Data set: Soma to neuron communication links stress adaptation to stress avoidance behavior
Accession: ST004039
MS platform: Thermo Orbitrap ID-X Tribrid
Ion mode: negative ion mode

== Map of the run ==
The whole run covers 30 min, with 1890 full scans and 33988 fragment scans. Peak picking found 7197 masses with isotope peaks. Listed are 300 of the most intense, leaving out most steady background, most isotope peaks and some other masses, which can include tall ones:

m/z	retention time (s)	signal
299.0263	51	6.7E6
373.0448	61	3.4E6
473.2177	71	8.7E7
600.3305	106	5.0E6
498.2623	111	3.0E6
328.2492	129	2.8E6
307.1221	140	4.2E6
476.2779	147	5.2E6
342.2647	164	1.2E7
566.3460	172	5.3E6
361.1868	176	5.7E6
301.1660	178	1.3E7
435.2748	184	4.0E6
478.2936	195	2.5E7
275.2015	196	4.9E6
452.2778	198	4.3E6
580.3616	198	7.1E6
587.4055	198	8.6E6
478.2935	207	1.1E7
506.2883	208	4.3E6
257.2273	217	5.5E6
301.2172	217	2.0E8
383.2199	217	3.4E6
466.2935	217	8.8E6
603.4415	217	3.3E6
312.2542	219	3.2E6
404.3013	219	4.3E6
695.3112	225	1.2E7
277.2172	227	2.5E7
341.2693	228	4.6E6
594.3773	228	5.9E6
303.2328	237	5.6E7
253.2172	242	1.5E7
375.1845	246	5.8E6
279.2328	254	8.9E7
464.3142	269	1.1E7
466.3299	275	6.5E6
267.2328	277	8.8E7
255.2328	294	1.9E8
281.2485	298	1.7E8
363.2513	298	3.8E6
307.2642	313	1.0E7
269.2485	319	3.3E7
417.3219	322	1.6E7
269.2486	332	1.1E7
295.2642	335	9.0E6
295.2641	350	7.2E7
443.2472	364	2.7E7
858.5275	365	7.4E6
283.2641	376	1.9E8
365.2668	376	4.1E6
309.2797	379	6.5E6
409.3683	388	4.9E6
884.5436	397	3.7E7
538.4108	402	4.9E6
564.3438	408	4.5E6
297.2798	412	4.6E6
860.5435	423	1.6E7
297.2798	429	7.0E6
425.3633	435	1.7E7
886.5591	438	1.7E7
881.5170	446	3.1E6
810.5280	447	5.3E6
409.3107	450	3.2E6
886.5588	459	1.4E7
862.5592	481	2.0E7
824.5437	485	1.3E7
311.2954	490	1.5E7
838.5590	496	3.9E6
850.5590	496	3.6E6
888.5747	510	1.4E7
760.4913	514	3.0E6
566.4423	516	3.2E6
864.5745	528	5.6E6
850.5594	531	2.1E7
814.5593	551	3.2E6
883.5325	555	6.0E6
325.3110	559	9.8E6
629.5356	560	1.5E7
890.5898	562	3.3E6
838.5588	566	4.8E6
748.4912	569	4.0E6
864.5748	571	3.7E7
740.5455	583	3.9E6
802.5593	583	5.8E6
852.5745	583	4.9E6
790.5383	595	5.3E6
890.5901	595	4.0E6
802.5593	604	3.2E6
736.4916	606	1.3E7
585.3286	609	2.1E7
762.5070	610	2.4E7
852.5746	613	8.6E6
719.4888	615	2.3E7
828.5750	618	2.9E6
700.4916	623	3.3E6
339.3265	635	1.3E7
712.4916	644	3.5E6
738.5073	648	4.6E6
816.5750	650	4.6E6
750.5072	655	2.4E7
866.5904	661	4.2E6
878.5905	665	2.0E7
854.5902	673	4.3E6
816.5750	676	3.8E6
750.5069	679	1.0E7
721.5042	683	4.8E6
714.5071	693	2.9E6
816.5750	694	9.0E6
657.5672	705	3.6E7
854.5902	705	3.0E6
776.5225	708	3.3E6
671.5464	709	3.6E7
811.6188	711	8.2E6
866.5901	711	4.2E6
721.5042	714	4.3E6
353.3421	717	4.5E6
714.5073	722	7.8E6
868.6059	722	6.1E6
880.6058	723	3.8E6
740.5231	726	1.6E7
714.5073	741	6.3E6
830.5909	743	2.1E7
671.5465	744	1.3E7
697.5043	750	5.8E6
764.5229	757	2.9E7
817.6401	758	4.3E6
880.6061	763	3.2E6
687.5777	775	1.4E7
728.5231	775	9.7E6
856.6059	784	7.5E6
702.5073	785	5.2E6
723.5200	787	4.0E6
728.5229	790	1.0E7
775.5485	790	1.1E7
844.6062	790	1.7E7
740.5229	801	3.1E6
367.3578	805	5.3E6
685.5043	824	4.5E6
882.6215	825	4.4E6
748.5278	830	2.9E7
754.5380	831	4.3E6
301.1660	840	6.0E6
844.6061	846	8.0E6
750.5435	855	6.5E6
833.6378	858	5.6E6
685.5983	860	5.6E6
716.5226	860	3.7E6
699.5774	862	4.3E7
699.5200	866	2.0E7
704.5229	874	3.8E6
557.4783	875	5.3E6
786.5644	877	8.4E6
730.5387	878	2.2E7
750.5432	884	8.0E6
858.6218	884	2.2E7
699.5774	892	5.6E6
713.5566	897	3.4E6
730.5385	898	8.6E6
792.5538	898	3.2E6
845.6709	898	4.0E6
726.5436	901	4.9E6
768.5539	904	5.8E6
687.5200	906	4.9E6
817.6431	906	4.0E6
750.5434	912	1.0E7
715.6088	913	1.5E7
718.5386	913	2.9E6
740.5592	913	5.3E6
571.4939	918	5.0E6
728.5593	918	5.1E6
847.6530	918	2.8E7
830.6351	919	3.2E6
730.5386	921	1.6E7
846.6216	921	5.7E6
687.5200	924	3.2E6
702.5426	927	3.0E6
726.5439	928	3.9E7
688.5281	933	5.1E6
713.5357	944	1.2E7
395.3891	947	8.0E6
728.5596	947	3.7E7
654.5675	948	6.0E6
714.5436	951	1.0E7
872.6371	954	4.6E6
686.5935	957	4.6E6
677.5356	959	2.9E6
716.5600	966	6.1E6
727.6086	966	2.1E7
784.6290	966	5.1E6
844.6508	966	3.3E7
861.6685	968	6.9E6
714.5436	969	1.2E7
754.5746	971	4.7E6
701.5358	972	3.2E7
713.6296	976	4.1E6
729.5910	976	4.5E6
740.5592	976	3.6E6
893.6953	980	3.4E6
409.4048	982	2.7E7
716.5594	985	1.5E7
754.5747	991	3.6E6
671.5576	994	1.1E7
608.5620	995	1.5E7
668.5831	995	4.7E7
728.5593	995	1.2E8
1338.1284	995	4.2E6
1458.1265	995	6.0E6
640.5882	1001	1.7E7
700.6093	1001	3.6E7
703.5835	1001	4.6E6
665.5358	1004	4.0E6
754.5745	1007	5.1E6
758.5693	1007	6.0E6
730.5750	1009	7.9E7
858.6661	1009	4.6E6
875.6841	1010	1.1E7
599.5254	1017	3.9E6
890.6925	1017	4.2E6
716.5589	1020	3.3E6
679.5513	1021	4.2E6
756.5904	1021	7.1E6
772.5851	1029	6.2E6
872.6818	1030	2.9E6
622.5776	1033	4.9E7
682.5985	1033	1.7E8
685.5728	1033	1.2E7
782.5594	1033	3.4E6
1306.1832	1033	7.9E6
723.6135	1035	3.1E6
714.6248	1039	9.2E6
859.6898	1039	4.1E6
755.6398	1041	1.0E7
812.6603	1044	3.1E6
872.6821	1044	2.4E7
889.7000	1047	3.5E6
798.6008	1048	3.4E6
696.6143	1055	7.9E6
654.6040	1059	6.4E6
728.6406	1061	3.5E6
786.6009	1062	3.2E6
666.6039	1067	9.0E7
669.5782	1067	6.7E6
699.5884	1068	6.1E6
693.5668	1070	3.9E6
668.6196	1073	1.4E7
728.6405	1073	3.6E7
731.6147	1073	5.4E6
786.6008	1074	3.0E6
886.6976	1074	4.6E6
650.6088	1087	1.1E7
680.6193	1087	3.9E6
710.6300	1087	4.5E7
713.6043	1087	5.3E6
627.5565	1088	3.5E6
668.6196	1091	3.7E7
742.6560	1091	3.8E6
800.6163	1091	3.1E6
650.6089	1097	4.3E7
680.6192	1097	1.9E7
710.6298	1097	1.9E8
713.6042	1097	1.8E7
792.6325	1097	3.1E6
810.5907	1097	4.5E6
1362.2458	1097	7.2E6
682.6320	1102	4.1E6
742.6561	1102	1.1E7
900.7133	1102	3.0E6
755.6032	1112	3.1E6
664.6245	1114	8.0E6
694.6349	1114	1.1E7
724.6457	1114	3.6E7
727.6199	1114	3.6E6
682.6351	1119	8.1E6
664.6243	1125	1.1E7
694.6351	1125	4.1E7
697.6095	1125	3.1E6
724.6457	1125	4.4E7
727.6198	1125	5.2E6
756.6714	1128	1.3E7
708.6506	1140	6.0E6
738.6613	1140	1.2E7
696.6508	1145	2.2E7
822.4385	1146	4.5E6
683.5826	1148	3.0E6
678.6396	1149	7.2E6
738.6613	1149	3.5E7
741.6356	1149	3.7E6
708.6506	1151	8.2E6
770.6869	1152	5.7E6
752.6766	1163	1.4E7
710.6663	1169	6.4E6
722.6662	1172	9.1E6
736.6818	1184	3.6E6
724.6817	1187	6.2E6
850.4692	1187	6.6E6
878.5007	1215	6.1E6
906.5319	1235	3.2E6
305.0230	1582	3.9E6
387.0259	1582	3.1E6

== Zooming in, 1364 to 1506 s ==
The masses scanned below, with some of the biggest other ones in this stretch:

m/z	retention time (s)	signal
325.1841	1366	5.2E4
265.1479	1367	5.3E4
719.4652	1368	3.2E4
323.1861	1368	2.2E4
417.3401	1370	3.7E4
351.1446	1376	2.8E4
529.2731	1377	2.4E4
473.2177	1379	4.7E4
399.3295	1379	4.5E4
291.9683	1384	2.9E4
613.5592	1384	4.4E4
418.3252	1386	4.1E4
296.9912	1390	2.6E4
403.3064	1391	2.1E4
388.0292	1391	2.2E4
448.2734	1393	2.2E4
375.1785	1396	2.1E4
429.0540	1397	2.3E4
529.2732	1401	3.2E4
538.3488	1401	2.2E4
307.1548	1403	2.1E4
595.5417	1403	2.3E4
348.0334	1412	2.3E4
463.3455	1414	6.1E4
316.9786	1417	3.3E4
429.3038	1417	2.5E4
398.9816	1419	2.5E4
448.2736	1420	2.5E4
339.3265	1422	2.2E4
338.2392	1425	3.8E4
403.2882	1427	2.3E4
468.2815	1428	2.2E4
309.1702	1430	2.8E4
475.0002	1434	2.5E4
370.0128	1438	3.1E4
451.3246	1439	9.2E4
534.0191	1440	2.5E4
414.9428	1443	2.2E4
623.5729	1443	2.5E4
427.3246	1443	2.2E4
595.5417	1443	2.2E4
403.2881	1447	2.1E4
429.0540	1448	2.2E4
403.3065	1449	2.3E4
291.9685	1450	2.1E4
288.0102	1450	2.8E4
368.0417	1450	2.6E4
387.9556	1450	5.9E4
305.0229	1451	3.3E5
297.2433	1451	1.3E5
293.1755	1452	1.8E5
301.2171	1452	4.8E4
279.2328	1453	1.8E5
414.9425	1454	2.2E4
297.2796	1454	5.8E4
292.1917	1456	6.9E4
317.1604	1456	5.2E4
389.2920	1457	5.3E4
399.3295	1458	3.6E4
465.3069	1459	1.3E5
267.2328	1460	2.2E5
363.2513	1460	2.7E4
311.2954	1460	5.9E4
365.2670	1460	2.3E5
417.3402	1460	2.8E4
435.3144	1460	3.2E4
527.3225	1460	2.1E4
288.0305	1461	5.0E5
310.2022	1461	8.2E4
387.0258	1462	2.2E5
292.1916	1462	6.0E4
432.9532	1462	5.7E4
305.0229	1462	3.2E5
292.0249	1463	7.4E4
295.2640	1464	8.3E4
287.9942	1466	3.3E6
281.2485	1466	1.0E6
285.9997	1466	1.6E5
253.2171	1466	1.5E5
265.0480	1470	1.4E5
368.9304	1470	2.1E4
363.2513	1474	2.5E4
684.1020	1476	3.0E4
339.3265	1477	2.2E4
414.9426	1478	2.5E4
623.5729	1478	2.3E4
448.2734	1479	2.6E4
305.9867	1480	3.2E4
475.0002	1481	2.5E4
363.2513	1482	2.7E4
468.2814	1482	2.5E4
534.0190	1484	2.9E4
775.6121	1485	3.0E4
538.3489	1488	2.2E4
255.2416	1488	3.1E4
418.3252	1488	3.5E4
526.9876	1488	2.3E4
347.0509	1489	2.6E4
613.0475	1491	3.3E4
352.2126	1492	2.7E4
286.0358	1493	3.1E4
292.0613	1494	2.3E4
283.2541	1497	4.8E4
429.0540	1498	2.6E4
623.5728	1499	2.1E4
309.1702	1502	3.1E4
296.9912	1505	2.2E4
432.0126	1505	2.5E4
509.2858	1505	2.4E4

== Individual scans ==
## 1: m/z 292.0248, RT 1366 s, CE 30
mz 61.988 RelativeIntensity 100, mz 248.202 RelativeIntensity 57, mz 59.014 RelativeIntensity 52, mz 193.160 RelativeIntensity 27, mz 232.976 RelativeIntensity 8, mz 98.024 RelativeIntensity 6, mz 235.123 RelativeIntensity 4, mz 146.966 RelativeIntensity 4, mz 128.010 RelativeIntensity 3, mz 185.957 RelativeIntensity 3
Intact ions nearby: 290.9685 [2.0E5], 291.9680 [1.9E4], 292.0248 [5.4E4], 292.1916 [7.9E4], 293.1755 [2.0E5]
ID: No annotation. The spectrum may be mixed.

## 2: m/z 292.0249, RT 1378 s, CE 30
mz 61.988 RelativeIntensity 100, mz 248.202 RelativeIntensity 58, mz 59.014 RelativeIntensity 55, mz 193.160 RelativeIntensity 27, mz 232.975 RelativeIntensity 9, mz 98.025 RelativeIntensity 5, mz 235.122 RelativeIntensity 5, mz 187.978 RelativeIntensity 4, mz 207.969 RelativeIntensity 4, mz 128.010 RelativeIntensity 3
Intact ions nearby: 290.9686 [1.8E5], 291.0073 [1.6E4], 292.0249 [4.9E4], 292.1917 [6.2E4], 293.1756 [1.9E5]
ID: Not annotated. The spectrum may be mixed.

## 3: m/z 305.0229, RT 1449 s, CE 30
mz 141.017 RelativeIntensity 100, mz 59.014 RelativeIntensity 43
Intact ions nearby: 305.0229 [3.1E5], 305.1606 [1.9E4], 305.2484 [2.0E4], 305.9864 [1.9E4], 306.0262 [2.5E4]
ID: Likely salt cluster ion: C8H12O8Na3-.

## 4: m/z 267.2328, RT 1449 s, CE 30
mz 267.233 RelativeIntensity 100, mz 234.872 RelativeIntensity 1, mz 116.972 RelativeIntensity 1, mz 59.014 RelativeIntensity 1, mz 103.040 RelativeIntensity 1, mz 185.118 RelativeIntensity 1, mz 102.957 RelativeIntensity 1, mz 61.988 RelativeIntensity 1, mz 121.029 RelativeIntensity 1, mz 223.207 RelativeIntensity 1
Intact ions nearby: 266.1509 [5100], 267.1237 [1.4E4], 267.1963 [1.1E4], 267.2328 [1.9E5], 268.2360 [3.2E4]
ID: Peaks explained: 223.207 C15H27O-, 59.014 C2H3O2-. Tentative composition C17H31O2-.

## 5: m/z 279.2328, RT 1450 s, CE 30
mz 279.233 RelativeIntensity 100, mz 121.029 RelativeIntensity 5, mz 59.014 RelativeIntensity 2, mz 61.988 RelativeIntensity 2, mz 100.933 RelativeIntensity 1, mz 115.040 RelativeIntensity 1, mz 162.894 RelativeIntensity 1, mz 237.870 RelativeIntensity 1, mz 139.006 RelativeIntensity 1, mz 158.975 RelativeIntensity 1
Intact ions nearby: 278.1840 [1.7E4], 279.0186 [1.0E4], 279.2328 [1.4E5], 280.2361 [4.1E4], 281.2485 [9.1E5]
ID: The ion is C18H31O2-.

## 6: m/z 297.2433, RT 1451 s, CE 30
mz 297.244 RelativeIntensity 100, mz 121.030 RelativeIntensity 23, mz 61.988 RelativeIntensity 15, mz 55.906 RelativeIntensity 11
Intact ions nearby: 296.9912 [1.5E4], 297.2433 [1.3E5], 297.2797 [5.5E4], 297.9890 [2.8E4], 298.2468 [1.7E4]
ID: Tentative composition C18H33O3-. This scan alone may not settle the call. The spectrum may be mixed.

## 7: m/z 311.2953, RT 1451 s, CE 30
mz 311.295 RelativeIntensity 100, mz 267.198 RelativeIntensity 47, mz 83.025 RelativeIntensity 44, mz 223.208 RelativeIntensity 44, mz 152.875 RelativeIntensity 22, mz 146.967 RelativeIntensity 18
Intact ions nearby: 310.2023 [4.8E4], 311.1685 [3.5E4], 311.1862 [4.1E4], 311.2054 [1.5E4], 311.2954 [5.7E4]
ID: Likely formula C20H40O2 ([M-H]-, ion C20H39O2-). The spectrum may be mixed.

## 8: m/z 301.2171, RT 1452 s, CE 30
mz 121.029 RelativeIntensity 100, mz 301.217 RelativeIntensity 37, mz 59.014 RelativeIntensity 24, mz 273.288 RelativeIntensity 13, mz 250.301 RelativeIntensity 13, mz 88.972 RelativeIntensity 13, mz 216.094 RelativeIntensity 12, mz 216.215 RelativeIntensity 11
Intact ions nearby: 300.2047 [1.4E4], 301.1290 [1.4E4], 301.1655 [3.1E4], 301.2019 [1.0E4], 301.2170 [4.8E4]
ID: Tentative composition C20H29O2-. The spectrum may be mixed.

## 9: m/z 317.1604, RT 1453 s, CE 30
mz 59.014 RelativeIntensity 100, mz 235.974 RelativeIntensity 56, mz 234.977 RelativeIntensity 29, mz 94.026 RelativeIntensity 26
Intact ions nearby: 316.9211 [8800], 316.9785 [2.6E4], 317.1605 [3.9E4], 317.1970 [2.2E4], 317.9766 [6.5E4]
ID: Tentative composition C15H25O7-. Another ion of the same compound would help confirm this. The spectrum may be mixed.

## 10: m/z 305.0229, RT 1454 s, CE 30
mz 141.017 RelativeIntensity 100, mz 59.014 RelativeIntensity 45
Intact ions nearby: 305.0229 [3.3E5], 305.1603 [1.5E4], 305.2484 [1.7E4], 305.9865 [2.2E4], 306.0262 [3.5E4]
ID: Likely salt cluster ion: C8H12O8Na3-.

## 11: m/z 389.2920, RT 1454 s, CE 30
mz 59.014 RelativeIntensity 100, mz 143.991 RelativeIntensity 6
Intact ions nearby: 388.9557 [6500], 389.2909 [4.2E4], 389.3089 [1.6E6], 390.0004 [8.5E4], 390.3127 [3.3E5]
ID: Tentative formulas, best first: C22H37N4O2-, score 0.41. The spectrum may be mixed.

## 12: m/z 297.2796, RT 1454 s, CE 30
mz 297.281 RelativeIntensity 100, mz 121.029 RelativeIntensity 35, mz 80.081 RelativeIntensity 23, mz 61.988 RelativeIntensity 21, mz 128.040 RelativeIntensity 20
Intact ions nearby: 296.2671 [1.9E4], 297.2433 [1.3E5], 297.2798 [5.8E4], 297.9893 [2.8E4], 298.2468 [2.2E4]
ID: The ion is C19H37O2-. The spectrum may be mixed.

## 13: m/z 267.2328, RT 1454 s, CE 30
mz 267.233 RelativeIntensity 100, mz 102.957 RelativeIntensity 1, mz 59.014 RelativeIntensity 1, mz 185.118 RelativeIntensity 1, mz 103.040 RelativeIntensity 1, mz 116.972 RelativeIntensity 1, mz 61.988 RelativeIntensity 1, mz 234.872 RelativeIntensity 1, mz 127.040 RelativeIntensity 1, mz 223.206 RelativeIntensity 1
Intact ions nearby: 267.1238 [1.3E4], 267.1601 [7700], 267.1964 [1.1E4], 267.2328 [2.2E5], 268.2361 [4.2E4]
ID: Tentative composition C17H31O2-.

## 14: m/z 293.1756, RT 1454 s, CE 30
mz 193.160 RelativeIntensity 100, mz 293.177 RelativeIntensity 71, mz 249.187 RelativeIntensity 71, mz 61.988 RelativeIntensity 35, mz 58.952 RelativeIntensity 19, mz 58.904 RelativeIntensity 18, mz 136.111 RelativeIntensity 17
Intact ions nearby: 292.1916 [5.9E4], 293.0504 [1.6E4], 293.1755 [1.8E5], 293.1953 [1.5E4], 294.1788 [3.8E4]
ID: The ion is C17H25O4-. This scan alone may not settle the call.

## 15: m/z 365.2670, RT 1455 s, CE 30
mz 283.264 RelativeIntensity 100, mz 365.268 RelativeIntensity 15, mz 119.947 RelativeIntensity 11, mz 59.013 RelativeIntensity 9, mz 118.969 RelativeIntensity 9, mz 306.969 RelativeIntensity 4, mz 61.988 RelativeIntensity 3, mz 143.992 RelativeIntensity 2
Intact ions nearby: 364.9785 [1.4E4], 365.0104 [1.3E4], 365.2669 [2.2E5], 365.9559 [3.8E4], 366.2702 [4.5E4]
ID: Tentative composition C20H38NaO4-. Another ion of the same compound would help confirm this.

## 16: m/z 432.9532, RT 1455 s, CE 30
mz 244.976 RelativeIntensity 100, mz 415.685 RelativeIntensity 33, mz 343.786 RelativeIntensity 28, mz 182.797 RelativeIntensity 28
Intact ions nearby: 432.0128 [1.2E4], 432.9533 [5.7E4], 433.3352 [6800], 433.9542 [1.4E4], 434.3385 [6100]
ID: Reads as inorganic or metal-containing ion.

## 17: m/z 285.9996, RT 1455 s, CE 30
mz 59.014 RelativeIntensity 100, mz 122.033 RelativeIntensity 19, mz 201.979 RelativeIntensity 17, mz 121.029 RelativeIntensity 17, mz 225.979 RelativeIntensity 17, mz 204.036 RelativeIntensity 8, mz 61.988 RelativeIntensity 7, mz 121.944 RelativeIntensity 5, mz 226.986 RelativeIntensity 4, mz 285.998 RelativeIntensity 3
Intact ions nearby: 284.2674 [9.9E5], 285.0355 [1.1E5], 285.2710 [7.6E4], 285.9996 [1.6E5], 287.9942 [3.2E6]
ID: Tentative formulas, best first: C6H10ClN3O6P-, score 0.21; C5H10N3O7P2-, score 0.12. Mass differences fit C2H4O2 to 225.979.

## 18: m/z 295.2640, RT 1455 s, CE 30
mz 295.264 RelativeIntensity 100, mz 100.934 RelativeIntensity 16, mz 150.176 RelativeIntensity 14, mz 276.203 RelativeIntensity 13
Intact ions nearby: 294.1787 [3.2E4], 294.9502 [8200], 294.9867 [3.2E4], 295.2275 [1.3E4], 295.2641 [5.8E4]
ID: Tentative composition C19H35O2-. This scan alone may not settle the call.

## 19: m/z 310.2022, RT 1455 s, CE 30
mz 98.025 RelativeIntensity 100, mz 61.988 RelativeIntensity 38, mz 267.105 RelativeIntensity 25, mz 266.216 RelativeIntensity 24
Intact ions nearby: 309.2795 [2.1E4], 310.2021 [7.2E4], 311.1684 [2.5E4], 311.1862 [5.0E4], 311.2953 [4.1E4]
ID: Tentative composition C17H28NO4-. This scan alone may not settle the call.

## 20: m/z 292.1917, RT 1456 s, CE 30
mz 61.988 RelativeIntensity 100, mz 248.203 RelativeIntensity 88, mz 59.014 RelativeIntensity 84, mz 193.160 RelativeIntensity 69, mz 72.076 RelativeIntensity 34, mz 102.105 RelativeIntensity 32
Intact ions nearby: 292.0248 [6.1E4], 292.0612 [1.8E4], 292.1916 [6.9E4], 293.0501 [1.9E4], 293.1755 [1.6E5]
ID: Tentative composition C17H26NO3-. Another ion of the same compound would help confirm this. The spectrum may be mixed.

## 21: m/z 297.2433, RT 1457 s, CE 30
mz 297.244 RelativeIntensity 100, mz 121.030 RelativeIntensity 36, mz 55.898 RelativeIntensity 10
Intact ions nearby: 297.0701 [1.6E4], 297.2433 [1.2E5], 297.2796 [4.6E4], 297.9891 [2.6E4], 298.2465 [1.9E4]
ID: The ion is C18H33O3-. This scan alone may not settle the call. The spectrum may be mixed.

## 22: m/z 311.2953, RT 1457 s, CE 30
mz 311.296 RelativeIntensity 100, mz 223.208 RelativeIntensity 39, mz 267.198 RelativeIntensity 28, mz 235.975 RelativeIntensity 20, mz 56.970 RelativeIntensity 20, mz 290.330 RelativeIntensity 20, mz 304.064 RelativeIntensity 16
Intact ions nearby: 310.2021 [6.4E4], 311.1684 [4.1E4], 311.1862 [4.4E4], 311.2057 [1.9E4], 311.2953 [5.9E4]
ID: The ion is C20H39O2-. The spectrum may be mixed.

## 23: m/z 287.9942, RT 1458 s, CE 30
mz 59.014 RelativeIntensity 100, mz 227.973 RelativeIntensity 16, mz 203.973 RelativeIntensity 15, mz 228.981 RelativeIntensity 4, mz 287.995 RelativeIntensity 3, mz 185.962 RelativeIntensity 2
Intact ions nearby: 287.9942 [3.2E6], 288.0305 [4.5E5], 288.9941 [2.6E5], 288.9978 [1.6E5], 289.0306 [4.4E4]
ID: Tentative formulas, best first: C8H8N3O5P2-, score 0.67. The first would be C8H9N3O5P2 as [M-H]-. Under C8H8N3O5P2-: assigned ions: 227.973 C6H4N3O3P2-, 203.973 C4H4N3O3P2-, 59.014 C2H3O2-. Mass differences fit C2H4O2 to 227.973.

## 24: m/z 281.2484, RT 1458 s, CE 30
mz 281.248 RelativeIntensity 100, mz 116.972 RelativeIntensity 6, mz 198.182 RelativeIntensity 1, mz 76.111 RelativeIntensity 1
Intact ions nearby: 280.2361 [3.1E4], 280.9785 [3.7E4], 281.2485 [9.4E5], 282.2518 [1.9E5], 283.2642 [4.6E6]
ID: Tentative composition C18H33O2-. This scan alone may not settle the call.

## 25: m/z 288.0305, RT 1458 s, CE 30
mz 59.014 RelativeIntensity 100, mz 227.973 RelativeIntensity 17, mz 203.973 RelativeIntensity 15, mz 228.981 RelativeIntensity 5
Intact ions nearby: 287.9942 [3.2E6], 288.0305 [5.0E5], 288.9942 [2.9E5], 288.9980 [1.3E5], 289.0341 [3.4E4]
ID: Tentative formulas, best first: C7H15NO7PS-, score 0.11. The spectrum may be mixed.

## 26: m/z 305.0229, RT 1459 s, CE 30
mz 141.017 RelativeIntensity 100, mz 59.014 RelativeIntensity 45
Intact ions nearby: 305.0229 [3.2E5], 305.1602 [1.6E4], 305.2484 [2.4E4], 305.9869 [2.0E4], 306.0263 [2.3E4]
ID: Likely salt cluster ion: C8H12O8Na3-.

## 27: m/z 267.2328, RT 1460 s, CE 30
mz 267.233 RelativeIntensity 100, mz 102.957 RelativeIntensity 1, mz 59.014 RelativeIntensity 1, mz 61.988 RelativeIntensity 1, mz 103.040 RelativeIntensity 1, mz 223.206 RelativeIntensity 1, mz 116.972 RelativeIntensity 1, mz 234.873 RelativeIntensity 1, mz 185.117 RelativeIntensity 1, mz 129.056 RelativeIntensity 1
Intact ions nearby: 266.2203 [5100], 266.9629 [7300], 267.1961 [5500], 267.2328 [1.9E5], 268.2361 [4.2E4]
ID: Assigned ions: 223.206 C15H27O-, 59.014 C2H3O2-. Tentative composition C17H31O2-.

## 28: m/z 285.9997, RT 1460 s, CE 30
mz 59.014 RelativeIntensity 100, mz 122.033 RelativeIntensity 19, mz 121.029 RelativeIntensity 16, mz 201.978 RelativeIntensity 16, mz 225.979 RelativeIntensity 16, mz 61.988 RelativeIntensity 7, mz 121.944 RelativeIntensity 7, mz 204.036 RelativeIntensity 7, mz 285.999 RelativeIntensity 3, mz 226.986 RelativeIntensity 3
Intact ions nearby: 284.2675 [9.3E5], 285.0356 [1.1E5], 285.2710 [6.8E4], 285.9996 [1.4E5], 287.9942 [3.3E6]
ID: Tentative formulas, best first: C6H10ClN3O6P-, score 0.20; C7H10Cl2N3O5-, score 0.20; C5H10N3O7P2-, score 0.09. Mass differences fit C2H4O2 to 225.979.

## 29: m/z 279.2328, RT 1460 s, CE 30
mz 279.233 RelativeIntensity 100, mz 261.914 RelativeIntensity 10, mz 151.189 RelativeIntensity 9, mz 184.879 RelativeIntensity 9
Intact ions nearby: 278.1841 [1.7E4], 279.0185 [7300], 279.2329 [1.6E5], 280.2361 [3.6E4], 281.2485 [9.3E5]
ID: The ion is C18H31O2-. This scan alone may not settle the call.

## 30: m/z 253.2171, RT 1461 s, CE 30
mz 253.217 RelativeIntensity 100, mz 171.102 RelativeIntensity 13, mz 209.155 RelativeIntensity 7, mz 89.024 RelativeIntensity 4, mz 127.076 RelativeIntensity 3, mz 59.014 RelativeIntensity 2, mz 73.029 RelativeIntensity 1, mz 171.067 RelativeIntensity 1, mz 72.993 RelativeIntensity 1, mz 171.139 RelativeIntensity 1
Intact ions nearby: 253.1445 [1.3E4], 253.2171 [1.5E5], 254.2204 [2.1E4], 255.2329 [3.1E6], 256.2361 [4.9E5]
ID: Fragment formulas: 209.155 C13H21O2-, 171.139 C10H19O2-, 127.076 C7H11O2-, 73.029 C3H5O2-, 59.014 C2H3O2-. The ion is C16H29O2-.

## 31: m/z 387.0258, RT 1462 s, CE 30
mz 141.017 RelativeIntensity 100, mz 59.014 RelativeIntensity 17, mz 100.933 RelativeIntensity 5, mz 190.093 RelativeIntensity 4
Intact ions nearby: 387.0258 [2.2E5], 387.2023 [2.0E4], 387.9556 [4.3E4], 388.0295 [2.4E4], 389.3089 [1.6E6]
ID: Likely salt cluster ion: C10H15O10Na4-.

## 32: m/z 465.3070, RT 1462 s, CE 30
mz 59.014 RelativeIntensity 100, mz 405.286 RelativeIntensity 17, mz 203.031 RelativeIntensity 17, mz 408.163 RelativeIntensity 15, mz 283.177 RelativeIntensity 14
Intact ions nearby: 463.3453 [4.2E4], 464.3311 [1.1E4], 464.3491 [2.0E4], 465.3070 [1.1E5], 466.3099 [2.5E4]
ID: Tentative formulas, best first: C23H45O9-, score 0.64. Under C23H45O9-: assigned ions: 405.286 C21H41O7-, 283.177 C12H27O7-, 59.014 C2H3O2-. Mass differences fit C2H4O2 to 405.286.

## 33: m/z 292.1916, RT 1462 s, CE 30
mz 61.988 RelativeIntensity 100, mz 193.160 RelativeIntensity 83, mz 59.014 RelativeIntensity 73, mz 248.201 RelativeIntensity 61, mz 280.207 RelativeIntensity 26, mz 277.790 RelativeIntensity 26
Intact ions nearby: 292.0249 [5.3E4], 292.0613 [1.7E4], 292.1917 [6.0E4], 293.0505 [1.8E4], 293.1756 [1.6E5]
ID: Tentative composition C17H26NO3-. Another ion of the same compound would help confirm this. The spectrum may be mixed.

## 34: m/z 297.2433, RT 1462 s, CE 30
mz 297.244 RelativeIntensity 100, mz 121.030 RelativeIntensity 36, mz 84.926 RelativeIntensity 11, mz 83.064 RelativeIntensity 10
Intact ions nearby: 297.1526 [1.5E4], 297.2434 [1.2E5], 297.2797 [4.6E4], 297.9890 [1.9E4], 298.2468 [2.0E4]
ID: Tentative composition C18H33O3-. The spectrum may be mixed.

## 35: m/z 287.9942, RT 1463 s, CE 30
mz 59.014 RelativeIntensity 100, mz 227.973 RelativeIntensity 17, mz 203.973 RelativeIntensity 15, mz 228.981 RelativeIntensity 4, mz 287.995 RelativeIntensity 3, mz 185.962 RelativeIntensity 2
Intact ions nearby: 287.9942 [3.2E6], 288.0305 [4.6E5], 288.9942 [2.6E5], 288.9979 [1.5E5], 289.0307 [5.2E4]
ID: Tentative formulas, best first: C8H8N3O5P2-, score 0.65. The first would be C8H9N3O5P2 as [M-H]-. Under C8H8N3O5P2-: fragments: 227.973 C6H4N3O3P2-, 59.014 C2H3O2-. Mass differences fit C2H4O2 to 227.973.

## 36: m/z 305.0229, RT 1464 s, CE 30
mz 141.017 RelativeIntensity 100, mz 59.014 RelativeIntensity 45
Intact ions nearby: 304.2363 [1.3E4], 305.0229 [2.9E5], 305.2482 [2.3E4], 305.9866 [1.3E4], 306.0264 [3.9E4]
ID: Likely salt cluster ion: C8H12O8Na3-.

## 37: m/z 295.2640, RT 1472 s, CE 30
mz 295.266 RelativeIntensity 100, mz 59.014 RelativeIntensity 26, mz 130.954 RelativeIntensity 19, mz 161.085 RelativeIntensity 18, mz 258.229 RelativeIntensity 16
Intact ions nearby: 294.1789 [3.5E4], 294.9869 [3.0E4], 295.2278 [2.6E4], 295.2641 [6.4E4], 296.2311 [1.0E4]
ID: Tentative composition C19H35O2-. This scan alone may not settle the call. The spectrum may be mixed.

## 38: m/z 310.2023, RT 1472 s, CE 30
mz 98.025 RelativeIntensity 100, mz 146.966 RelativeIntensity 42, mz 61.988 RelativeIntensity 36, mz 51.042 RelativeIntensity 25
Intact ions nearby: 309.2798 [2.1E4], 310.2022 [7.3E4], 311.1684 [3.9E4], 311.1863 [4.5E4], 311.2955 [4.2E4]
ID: Tentative composition C17H28NO4-. This scan alone may not settle the call.

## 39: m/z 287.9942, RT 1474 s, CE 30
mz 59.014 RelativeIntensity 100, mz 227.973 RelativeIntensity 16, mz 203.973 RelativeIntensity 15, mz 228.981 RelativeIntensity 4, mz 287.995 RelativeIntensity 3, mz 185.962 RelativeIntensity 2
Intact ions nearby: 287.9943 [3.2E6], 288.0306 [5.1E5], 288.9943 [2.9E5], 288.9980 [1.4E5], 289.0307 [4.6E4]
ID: Tentative formulas, best first: C8H8N3O5P2-, score 0.71; C6H11NO8PS-, score 0.20. The first would be C8H9N3O5P2 as [M-H]-. Mass differences fit C2H4O2 to 227.973.

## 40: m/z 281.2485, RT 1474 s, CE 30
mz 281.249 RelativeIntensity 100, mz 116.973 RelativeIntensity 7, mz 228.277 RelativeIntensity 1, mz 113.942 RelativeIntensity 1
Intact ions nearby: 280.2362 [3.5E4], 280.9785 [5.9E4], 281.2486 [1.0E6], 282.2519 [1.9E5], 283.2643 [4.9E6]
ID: Tentative composition C18H33O2-. This scan alone may not settle the call.

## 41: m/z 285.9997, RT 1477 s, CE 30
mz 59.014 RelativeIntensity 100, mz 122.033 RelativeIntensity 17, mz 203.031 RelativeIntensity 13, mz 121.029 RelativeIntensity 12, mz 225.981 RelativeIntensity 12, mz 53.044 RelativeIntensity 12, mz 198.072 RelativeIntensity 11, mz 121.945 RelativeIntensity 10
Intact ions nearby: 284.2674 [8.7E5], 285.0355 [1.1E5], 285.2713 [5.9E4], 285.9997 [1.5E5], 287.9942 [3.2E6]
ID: Tentative formulas, best first: C6H10ClN3O6P-, score 0.12; C7H10Cl2N3O5-, score 0.10.

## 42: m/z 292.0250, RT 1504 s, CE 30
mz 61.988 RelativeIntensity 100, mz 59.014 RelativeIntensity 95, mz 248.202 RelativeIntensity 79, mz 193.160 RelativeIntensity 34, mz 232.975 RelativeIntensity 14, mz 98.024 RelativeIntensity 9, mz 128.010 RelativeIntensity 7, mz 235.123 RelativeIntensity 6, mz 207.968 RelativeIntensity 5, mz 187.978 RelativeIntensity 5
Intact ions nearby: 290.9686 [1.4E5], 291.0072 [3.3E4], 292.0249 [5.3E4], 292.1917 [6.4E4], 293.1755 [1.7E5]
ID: Unassigned. The spectrum may be mixed.

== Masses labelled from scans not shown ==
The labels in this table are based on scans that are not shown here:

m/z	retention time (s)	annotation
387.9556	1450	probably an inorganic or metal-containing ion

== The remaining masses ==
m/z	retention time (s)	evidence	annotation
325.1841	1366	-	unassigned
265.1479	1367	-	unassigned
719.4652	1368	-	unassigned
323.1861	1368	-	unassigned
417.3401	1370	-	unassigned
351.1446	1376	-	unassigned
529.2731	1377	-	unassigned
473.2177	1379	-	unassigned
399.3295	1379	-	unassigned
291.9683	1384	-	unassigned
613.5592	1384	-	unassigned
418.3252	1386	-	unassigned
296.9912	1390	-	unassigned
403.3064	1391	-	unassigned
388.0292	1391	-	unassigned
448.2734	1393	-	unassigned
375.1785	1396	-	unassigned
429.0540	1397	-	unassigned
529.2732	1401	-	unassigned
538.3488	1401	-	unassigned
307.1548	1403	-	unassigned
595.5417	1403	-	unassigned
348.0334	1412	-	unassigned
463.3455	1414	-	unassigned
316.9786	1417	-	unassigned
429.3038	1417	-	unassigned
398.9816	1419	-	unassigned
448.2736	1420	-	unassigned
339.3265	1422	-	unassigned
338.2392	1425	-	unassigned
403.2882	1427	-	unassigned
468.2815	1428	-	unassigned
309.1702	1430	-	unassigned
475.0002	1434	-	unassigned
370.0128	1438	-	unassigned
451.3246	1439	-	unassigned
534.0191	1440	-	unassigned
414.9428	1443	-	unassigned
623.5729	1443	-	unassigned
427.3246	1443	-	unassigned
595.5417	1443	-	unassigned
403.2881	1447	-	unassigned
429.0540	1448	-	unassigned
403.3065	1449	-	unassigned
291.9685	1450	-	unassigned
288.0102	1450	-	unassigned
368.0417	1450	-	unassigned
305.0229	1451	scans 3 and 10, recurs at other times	probably a salt cluster ion (perhaps background, or a peak's tail)
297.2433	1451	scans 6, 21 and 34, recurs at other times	tentatively C18H33O3- (the spectrum may be mixed) (perhaps background, or a peak's tail)
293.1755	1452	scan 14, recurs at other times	probably C17H25O4- (perhaps background, or a peak's tail)
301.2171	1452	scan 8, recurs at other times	tentatively C20H29O2- (the spectrum may be mixed) (perhaps background, or a peak's tail)
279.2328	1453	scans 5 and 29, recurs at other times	probably C18H31O2- (perhaps background, or a peak's tail)
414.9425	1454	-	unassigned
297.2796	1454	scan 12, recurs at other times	probably C19H37O2- (the spectrum may be mixed) (perhaps background, or a peak's tail)
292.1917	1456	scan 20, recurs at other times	tentatively C17H26NO3- (the spectrum may be mixed) (perhaps background, or a peak's tail)
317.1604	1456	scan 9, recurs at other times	tentatively C15H25O7- (the spectrum may be mixed) (perhaps background, or a peak's tail)
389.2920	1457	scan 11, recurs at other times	unassigned (perhaps background, or a peak's tail)
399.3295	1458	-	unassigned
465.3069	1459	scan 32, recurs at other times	unassigned (perhaps background, or a peak's tail)
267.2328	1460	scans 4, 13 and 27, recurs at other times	tentatively C17H31O2- (perhaps background, or a peak's tail)
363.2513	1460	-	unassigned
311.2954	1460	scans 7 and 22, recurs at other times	probably C20H40O2 [M-H]- (the spectrum may be mixed) (perhaps background, or a peak's tail)
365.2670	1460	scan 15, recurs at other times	tentatively C20H38NaO4- (perhaps background, or a peak's tail)
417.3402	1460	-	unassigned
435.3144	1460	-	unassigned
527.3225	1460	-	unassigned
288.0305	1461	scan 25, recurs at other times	unassigned (perhaps background, or a peak's tail)
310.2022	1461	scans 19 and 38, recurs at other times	tentatively C17H28NO4- (perhaps background, or a peak's tail)
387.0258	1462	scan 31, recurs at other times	probably a salt cluster ion (perhaps background, or a peak's tail)
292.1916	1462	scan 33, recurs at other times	tentatively C17H26NO3- (the spectrum may be mixed) (perhaps background, or a peak's tail)
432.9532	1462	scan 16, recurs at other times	probably an inorganic or metal-containing ion (perhaps background, or a peak's tail)
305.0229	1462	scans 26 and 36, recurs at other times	probably a salt cluster ion (perhaps background, or a peak's tail)
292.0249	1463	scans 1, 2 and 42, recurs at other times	unassigned (perhaps background, or a peak's tail)
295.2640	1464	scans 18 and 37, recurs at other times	tentatively C19H35O2- (perhaps background, or a peak's tail)
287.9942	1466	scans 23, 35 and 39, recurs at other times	unassigned (perhaps background, or a peak's tail)
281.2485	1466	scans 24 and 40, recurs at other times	tentatively C18H33O2- (perhaps background, or a peak's tail)
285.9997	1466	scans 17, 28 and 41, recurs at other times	unassigned (perhaps background, or a peak's tail)
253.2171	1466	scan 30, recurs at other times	probably C16H29O2- (perhaps background, or a peak's tail)
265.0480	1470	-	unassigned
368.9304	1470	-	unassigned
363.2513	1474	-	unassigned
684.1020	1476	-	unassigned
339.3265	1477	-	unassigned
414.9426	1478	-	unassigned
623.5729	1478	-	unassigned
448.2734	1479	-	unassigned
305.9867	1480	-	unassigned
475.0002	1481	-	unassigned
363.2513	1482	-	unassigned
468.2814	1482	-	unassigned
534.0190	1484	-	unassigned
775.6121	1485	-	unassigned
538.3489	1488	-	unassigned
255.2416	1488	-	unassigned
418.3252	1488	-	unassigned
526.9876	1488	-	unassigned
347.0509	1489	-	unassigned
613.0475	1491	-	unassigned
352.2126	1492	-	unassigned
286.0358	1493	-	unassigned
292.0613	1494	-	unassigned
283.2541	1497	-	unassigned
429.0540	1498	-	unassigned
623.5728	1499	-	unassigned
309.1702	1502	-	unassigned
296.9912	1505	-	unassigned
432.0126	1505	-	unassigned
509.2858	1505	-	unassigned